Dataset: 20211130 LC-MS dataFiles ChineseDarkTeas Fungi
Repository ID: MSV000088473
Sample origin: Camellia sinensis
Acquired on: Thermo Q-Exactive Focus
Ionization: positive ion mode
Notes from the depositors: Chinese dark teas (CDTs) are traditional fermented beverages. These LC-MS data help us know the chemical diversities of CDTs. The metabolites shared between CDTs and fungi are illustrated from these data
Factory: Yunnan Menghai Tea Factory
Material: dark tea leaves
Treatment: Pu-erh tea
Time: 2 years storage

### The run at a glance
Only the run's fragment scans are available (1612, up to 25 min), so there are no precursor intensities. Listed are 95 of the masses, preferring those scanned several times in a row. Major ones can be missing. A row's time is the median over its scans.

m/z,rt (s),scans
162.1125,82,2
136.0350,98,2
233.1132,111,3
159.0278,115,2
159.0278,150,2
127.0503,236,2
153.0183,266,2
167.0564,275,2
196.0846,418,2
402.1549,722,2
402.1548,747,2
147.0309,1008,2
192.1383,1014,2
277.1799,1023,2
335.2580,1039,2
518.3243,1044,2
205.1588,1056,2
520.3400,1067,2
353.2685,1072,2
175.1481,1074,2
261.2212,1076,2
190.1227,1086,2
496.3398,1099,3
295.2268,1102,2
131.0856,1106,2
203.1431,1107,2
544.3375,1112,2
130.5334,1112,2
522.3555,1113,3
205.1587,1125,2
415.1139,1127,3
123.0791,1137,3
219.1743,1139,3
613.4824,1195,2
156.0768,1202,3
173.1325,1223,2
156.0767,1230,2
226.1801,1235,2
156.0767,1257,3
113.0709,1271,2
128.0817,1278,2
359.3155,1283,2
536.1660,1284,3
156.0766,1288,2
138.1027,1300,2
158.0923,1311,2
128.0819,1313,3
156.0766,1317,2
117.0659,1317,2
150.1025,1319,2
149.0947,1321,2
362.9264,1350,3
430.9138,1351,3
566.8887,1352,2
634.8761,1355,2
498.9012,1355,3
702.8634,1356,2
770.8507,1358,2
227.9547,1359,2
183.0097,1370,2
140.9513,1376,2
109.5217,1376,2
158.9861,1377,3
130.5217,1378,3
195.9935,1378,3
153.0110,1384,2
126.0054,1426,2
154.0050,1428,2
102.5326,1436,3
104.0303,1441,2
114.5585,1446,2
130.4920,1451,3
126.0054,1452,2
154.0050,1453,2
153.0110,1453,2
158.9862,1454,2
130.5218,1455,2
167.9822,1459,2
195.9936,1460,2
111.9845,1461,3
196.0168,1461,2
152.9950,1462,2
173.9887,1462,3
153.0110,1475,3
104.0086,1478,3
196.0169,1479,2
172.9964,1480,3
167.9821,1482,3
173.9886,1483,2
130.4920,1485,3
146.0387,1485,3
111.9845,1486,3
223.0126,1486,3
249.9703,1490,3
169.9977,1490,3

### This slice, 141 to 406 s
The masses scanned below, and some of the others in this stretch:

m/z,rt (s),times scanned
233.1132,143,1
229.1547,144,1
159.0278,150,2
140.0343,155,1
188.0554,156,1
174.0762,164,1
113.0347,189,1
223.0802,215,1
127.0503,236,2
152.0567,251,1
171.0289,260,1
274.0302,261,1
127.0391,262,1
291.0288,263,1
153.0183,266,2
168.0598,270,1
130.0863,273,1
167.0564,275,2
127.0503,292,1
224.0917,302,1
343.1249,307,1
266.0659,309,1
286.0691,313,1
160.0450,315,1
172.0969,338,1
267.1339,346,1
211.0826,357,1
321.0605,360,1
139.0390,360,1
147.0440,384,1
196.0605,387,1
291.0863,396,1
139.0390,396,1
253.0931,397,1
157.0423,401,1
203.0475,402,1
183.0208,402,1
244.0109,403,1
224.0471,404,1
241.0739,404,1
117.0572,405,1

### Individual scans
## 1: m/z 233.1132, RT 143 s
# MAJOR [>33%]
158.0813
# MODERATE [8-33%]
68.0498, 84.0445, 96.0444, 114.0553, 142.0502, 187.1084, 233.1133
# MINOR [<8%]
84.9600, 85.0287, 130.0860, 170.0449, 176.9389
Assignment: Likely formula C9H16N2O5 ([M+H]+, ion C9H17N2O5+). Confidence 1.00.
Peaks: 68.0498 = C4H6N+; 84.0445 = C4H6NO+; 85.0287 = C4H5O2+; 96.0444 = C5H6NO+; 114.0553 = C5H8NO2+; 142.0502 = C6H8NO3+ loss of C3H9NO2; 158.0813 = C7H12NO3+ loss of C2H5NO2; 187.1084 = C8H15N2O3+ loss of CH2O2; 233.1133 = precursor

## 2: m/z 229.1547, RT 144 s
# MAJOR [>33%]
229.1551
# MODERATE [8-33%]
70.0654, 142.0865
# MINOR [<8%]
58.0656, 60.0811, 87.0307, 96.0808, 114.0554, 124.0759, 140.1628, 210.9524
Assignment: Ion formula C11H21N2O3+; adduct and structure open. Confidence 0.98.
Peaks: 58.0656 = C3H8N+; 60.0811 = C3H10N+; 70.0654 = C4H8N+; 96.0808 = C6H10N+; 114.0554 = C5H8NO2+; 124.0759 = C7H10NO+; 142.0865 = C7H12NO2+ loss of C4H9NO; 229.1551 = precursor

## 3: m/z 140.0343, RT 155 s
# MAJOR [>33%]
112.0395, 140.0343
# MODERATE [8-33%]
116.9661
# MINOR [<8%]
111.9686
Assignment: Likely formula C6H5NO3 ([M+H]+, ion C6H6NO3+). Confidence 0.99.
Candidates for C6H5NO3 [M+H]+, with the chance of each: 6-oxo-1H-pyridine-2-carboxylic acid, O=C(O)c1cccc(=O)[nH]1 (6%); 5-Hydroxypicolinic acid, O=C(O)c1ccc(O)cn1 (4%); not listed (90%)
Peaks: 112.0395 = C5H6NO2+ loss of CO; 140.0343 = precursor

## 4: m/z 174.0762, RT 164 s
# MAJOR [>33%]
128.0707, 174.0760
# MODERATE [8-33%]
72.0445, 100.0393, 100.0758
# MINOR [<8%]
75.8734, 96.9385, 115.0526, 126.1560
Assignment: Ion formula C7H12NO4+; adduct and structure open. Confidence 0.99.
Peaks: 72.0445 = C3H6NO+; 100.0393 = C4H6NO2+ loss of C3H6O2; 100.0758 = C5H10NO+ loss of C2H2O3; 128.0707 = C6H10NO2+ loss of CH2O2; 174.0760 = precursor

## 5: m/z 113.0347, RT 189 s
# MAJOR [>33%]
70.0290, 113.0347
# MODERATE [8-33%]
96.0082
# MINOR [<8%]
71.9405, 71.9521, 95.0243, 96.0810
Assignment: Likely formula C4H4N2O2 ([M+H]+, ion C4H5N2O2+). Confidence 1.00.
Candidates for C4H4N2O2 [M+H]+, with the chance of each: Uracil, O=c1cc[nH]c(=O)[nH]1 (39%); not listed (61%)
Peaks: 70.0290 = C3H4NO+ loss of HNCO; 95.0243 = C4H3N2O+ loss of H2O; 96.0082 = C4H2NO2+ loss of NH3; 113.0347 = precursor

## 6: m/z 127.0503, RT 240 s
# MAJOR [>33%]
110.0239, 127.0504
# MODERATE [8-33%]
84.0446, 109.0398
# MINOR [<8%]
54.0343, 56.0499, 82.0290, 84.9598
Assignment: Level 2: Thymine | C5H6N2O2 | [M+H]+ | [nH]1cc(C)c(=O)[nH]c1=O.
Peaks: 54.0343 = C3H4N+ loss of C2H3NO2; 56.0499 = C3H6N+ loss of C2HNO2; 82.0290 = C4H4NO+ loss of CH3NO; 84.0446 = C4H6NO+ loss of HNCO; 109.0398 = C5H5N2O+ loss of H2O; 110.0239 = C5H4NO2+ loss of NH3; 127.0504 = precursor

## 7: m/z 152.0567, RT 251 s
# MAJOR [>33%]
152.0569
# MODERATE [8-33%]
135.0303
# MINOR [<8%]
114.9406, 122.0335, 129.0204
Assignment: Ion formula C5H6N5O+; adduct and structure open. Confidence 1.00.
Peaks: 135.0303 = C5H3N4O+ loss of NH3; 152.0569 = precursor

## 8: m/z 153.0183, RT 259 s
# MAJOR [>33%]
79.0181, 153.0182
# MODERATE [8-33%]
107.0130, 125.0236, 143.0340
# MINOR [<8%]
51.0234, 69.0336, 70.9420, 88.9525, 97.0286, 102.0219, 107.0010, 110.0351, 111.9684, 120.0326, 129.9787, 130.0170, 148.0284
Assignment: Gallic acid, O=C(O)c1cc(O)c(O)c(O)c1; C7H6O5, [M+H-H2O]+. No standard was run. Confidence 0.96. Likely class: Benzene and substituted derivatives.
Candidates for C7H6O5 [M+H-H2O]+, with the chance of each: Gallic acid, O=C(O)c1cc(O)c(O)c(O)c1 (96%); not listed (4%)
Peaks: 51.0234 = C4H3+; 69.0336 = C4H5O+ loss of C3O3; 79.0181 = C5H3O+ loss of C2H2O3; 97.0286 = C5H5O2+ loss of C2O2; 125.0236 = C6H5O3+ loss of CO; 153.0182 = precursor

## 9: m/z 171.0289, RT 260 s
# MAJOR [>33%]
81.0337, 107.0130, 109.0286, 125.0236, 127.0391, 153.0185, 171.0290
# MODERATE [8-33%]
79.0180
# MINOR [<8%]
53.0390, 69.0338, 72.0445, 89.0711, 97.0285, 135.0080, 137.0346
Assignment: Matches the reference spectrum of Gallic acid. Formula C7H6O5, ion [M+H]+, structure O=C(O)c1cc(O)c(O)c(O)c1.
Peaks: 53.0390 = C4H5+; 69.0338 = C4H5O+; 81.0337 = C5H5O+ loss of C2H2O4; 97.0285 = C5H5O2+ loss of C2H2O3; 109.0286 = C6H5O2+ loss of CH2O3; 125.0236 = C6H5O3+ loss of CH2O2; 127.0391 = C6H7O3+ loss of CO2; 153.0185 = C7H5O4+ loss of H2O; 171.0290 = precursor

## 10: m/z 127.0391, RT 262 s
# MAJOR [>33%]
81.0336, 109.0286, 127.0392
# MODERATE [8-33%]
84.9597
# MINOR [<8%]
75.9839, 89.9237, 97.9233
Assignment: Ion formula C6H7O3+; adduct and structure open. May be an in-source fragment. Confidence 1.00.
Peaks: 81.0336 = C5H5O+ loss of CH2O2; 109.0286 = C6H5O2+ loss of H2O; 127.0392 = precursor

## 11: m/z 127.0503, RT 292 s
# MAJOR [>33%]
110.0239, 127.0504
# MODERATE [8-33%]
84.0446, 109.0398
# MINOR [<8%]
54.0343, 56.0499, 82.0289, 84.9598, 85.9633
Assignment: [M+H]+, C5H6N2O2, Cc1c[nH]c(=O)[nH]c1=O, Thymine [level 2].
Peaks: 54.0343 = C3H4N+ loss of C2H3NO2; 56.0499 = C3H6N+ loss of C2HNO2; 82.0289 = C4H4NO+ loss of CH3NO; 84.0446 = C4H6NO+ loss of HNCO; 109.0398 = C5H5N2O+ loss of H2O; 110.0239 = C5H4NO2+ loss of NH3; 127.0504 = precursor

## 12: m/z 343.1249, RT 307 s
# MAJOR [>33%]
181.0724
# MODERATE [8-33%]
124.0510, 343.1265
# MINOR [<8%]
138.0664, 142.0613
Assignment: Likely formula C13H18N4O7 ([M+H]+, ion C13H19N4O7+). Confidence 0.98.
Candidates for C13H18N4O7 [M+H]+, with the chance of each: Cn1c(=O)c2c(ncn2C2OC(CO)C(O)C(O)C2O)n(C)c1=O (9%); Cn1c(=O)c2ncn(C3OC(C(O)CO)C(O)C3O)c2n(C)c1=O (5%); Cn1cnc2c1c(=O)n(C1OC(CO)C(O)C(O)C1O)c(=O)n2C (in silico) (4%); not listed (82%)
Peaks: 124.0510 = C5H6N3O+; 142.0613 = C5H8N3O2+; 181.0724 = C7H9N4O2+; 343.1265 = precursor

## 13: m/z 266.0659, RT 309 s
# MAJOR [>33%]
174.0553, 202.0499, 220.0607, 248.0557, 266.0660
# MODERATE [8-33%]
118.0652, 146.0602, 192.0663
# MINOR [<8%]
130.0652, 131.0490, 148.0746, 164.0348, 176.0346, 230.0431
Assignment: Likely formula C12H11NO6 ([M+H]+, ion C12H12NO6+). Confidence 0.81.
Peaks: 118.0652 = C8H8N+; 131.0490 = C9H7O+; 146.0602 = C9H8NO+; 164.0348 = C8H6NO3+; 174.0553 = C10H8NO2+ loss of C2H4O4; 192.0663 = C10H10NO3+ loss of C2H2O3; 202.0499 = C11H8NO3+ loss of CH2O2 + H2O; 220.0607 = C11H10NO4+ loss of CH2O2; 248.0557 = C12H10NO5+ loss of H2O; 266.0660 = precursor

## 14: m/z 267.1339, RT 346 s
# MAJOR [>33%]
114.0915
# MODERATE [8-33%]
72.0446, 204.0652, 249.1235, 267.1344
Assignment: Likely formula C13H18N2O4 ([M+H]+, ion C13H19N2O4+). Confidence 1.00.
Peaks: 72.0446 = C3H6NO+; 114.0915 = C6H12NO+; 204.0652 = C11H10NO3+; 249.1235 = C13H17N2O3+ loss of H2O; 267.1344 = precursor

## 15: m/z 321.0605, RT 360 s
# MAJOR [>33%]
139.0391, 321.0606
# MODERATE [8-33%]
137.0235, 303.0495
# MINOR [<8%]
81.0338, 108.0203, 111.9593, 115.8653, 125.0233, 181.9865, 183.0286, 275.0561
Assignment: Ion formula C15H13O8+; adduct and structure open. Confidence 0.99.
Peaks: 81.0338 = C5H5O+; 125.0233 = C6H5O3+; 137.0235 = C7H5O3+; 139.0391 = C7H7O3+; 183.0286 = C8H7O5+; 275.0561 = C14H11O6+ loss of CH2O2; 303.0495 = C15H11O7+ loss of H2O; 321.0606 = precursor

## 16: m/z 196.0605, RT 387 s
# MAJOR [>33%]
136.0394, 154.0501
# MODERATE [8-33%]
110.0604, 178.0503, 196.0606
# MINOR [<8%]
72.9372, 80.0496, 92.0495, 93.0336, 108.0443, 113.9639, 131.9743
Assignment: Likely formula C9H9NO4 ([M+H]+, ion C9H10NO4+). Confidence 1.00.
Candidates for C9H9NO4 [M+H]+, with the chance of each: 3-Acetamido-4-hydroxybenzoic acid, CC(=O)Nc1cc(C(=O)O)ccc1O (33%); 4-acetamido-3-hydroxybenzoic acid, CC(=O)Nc1ccc(C(=O)O)cc1O (4%); not listed (63%)
Peaks: 80.0496 = C5H6N+; 92.0495 = C6H6N+; 110.0604 = C6H8NO+ loss of C3H2O3; 136.0394 = C7H6NO2+ loss of C2H4O2; 154.0501 = C7H8NO3+ loss of C2H2O; 178.0503 = C9H8NO3+ loss of H2O; 196.0606 = precursor

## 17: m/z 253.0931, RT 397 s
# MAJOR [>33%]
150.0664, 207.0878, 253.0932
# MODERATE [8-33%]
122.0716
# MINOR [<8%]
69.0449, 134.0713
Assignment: Likely formula C10H12N4O4 ([M+H]+, ion C10H13N4O4+). Confidence 1.00.
Candidates for C10H12N4O4 [M+H]+, with the chance of each: 2-(1,3,7-trimethyl-2,6-dioxopurin-8-yl)acetic acid, Cn1c(=O)c2c(nc(CC(=O)O)n2C)n(C)c1=O (19%); CC(C(=O)O)c1nc2c([nH]1)c(=O)n(C)c(=O)n2C (in silico) (10%); 2-(1,3,9-trimethyl-2,6-dioxopurin-8-yl)acetic acid, Cn1c(=O)c2nc(CC(=O)O)n(C)c2n(C)c1=O (4%); not listed (67%)
Peaks: 69.0449 = C3H5N2+; 122.0716 = C6H8N3+; 150.0664 = C7H8N3O+; 207.0878 = C9H11N4O2+ loss of CH2O2; 253.0932 = precursor

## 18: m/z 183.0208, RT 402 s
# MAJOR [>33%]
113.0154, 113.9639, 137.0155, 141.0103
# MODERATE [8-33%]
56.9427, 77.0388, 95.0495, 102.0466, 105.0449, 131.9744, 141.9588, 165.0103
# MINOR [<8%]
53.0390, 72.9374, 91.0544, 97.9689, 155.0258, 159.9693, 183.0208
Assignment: Ion formula C9H8ClO2+; adduct and structure open. Confidence 0.99.
Peaks: 77.0388 = C6H5+; 91.0544 = C7H7+ loss of C2HClO2; 95.0495 = C6H7O+ loss of C3HClO; 102.0466 = C8H6+•; 113.0154 = C6H6Cl+ loss of C3H2O2; 137.0155 = C8H6Cl+ loss of CH2O2; 141.0103 = C7H6ClO+ loss of C2H2O; 155.0258 = C8H8ClO+ loss of CO; 165.0103 = C9H6ClO+ loss of H2O; 183.0208 = precursor

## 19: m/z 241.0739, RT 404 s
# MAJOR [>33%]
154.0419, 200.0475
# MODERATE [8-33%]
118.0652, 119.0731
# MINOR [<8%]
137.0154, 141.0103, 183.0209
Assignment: Ion formula C11H14ClN2O2+; adduct and structure open. Confidence 0.99.
Peaks: 118.0652 = C8H8N+; 119.0731 = C8H9N+•; 137.0154 = C8H6Cl+; 141.0103 = C7H6ClO+; 154.0419 = C8H9ClN+ loss of C3H5NO2; 183.0209 = C9H8ClO2+ loss of C2H6N2; 200.0475 = C9H11ClNO2+ loss of C2H3N

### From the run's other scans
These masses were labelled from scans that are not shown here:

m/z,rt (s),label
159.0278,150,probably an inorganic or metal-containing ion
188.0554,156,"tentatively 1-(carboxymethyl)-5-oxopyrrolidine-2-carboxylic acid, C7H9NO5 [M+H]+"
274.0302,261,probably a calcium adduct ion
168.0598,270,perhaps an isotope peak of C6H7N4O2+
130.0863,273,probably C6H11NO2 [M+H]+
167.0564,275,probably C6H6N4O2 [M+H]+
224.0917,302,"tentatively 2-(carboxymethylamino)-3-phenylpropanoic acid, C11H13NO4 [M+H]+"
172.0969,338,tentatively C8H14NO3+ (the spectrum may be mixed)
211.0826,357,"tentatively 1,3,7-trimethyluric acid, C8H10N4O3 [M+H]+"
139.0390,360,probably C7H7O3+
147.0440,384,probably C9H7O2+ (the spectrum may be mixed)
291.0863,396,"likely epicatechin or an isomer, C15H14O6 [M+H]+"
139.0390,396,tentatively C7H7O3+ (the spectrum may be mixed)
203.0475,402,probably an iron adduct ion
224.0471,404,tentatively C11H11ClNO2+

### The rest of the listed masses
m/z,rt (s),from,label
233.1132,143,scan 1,probably C9H16N2O5 [M+H]+
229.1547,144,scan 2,C11H21N2O3+
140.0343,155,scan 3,probably C6H5NO3 [M+H]+
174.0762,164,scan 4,C7H12NO4+
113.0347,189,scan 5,probably C4H4N2O2 [M+H]+
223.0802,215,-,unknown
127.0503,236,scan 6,"putatively Thymine, C5H6N2O2 [M+H]+"
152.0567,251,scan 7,C5H6N5O+
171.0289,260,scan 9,"putatively Gallic acid, C7H6O5 [M+H]+"
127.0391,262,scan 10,C6H7O3+
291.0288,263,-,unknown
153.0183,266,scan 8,"Gallic acid, C7H6O5 [M+H-H2O]+"
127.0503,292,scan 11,"putatively Thymine, C5H6N2O2 [M+H]+"
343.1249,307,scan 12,probably C13H18N4O7 [M+H]+
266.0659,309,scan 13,probably C12H11NO6 [M+H]+
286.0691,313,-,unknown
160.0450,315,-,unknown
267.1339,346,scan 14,probably C13H18N2O4 [M+H]+
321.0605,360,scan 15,C15H13O8+
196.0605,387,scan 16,probably C9H9NO4 [M+H]+
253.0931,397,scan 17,probably C10H12N4O4 [M+H]+
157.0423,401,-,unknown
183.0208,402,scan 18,C9H8ClO2+
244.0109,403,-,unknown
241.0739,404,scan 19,C11H14ClN2O2+
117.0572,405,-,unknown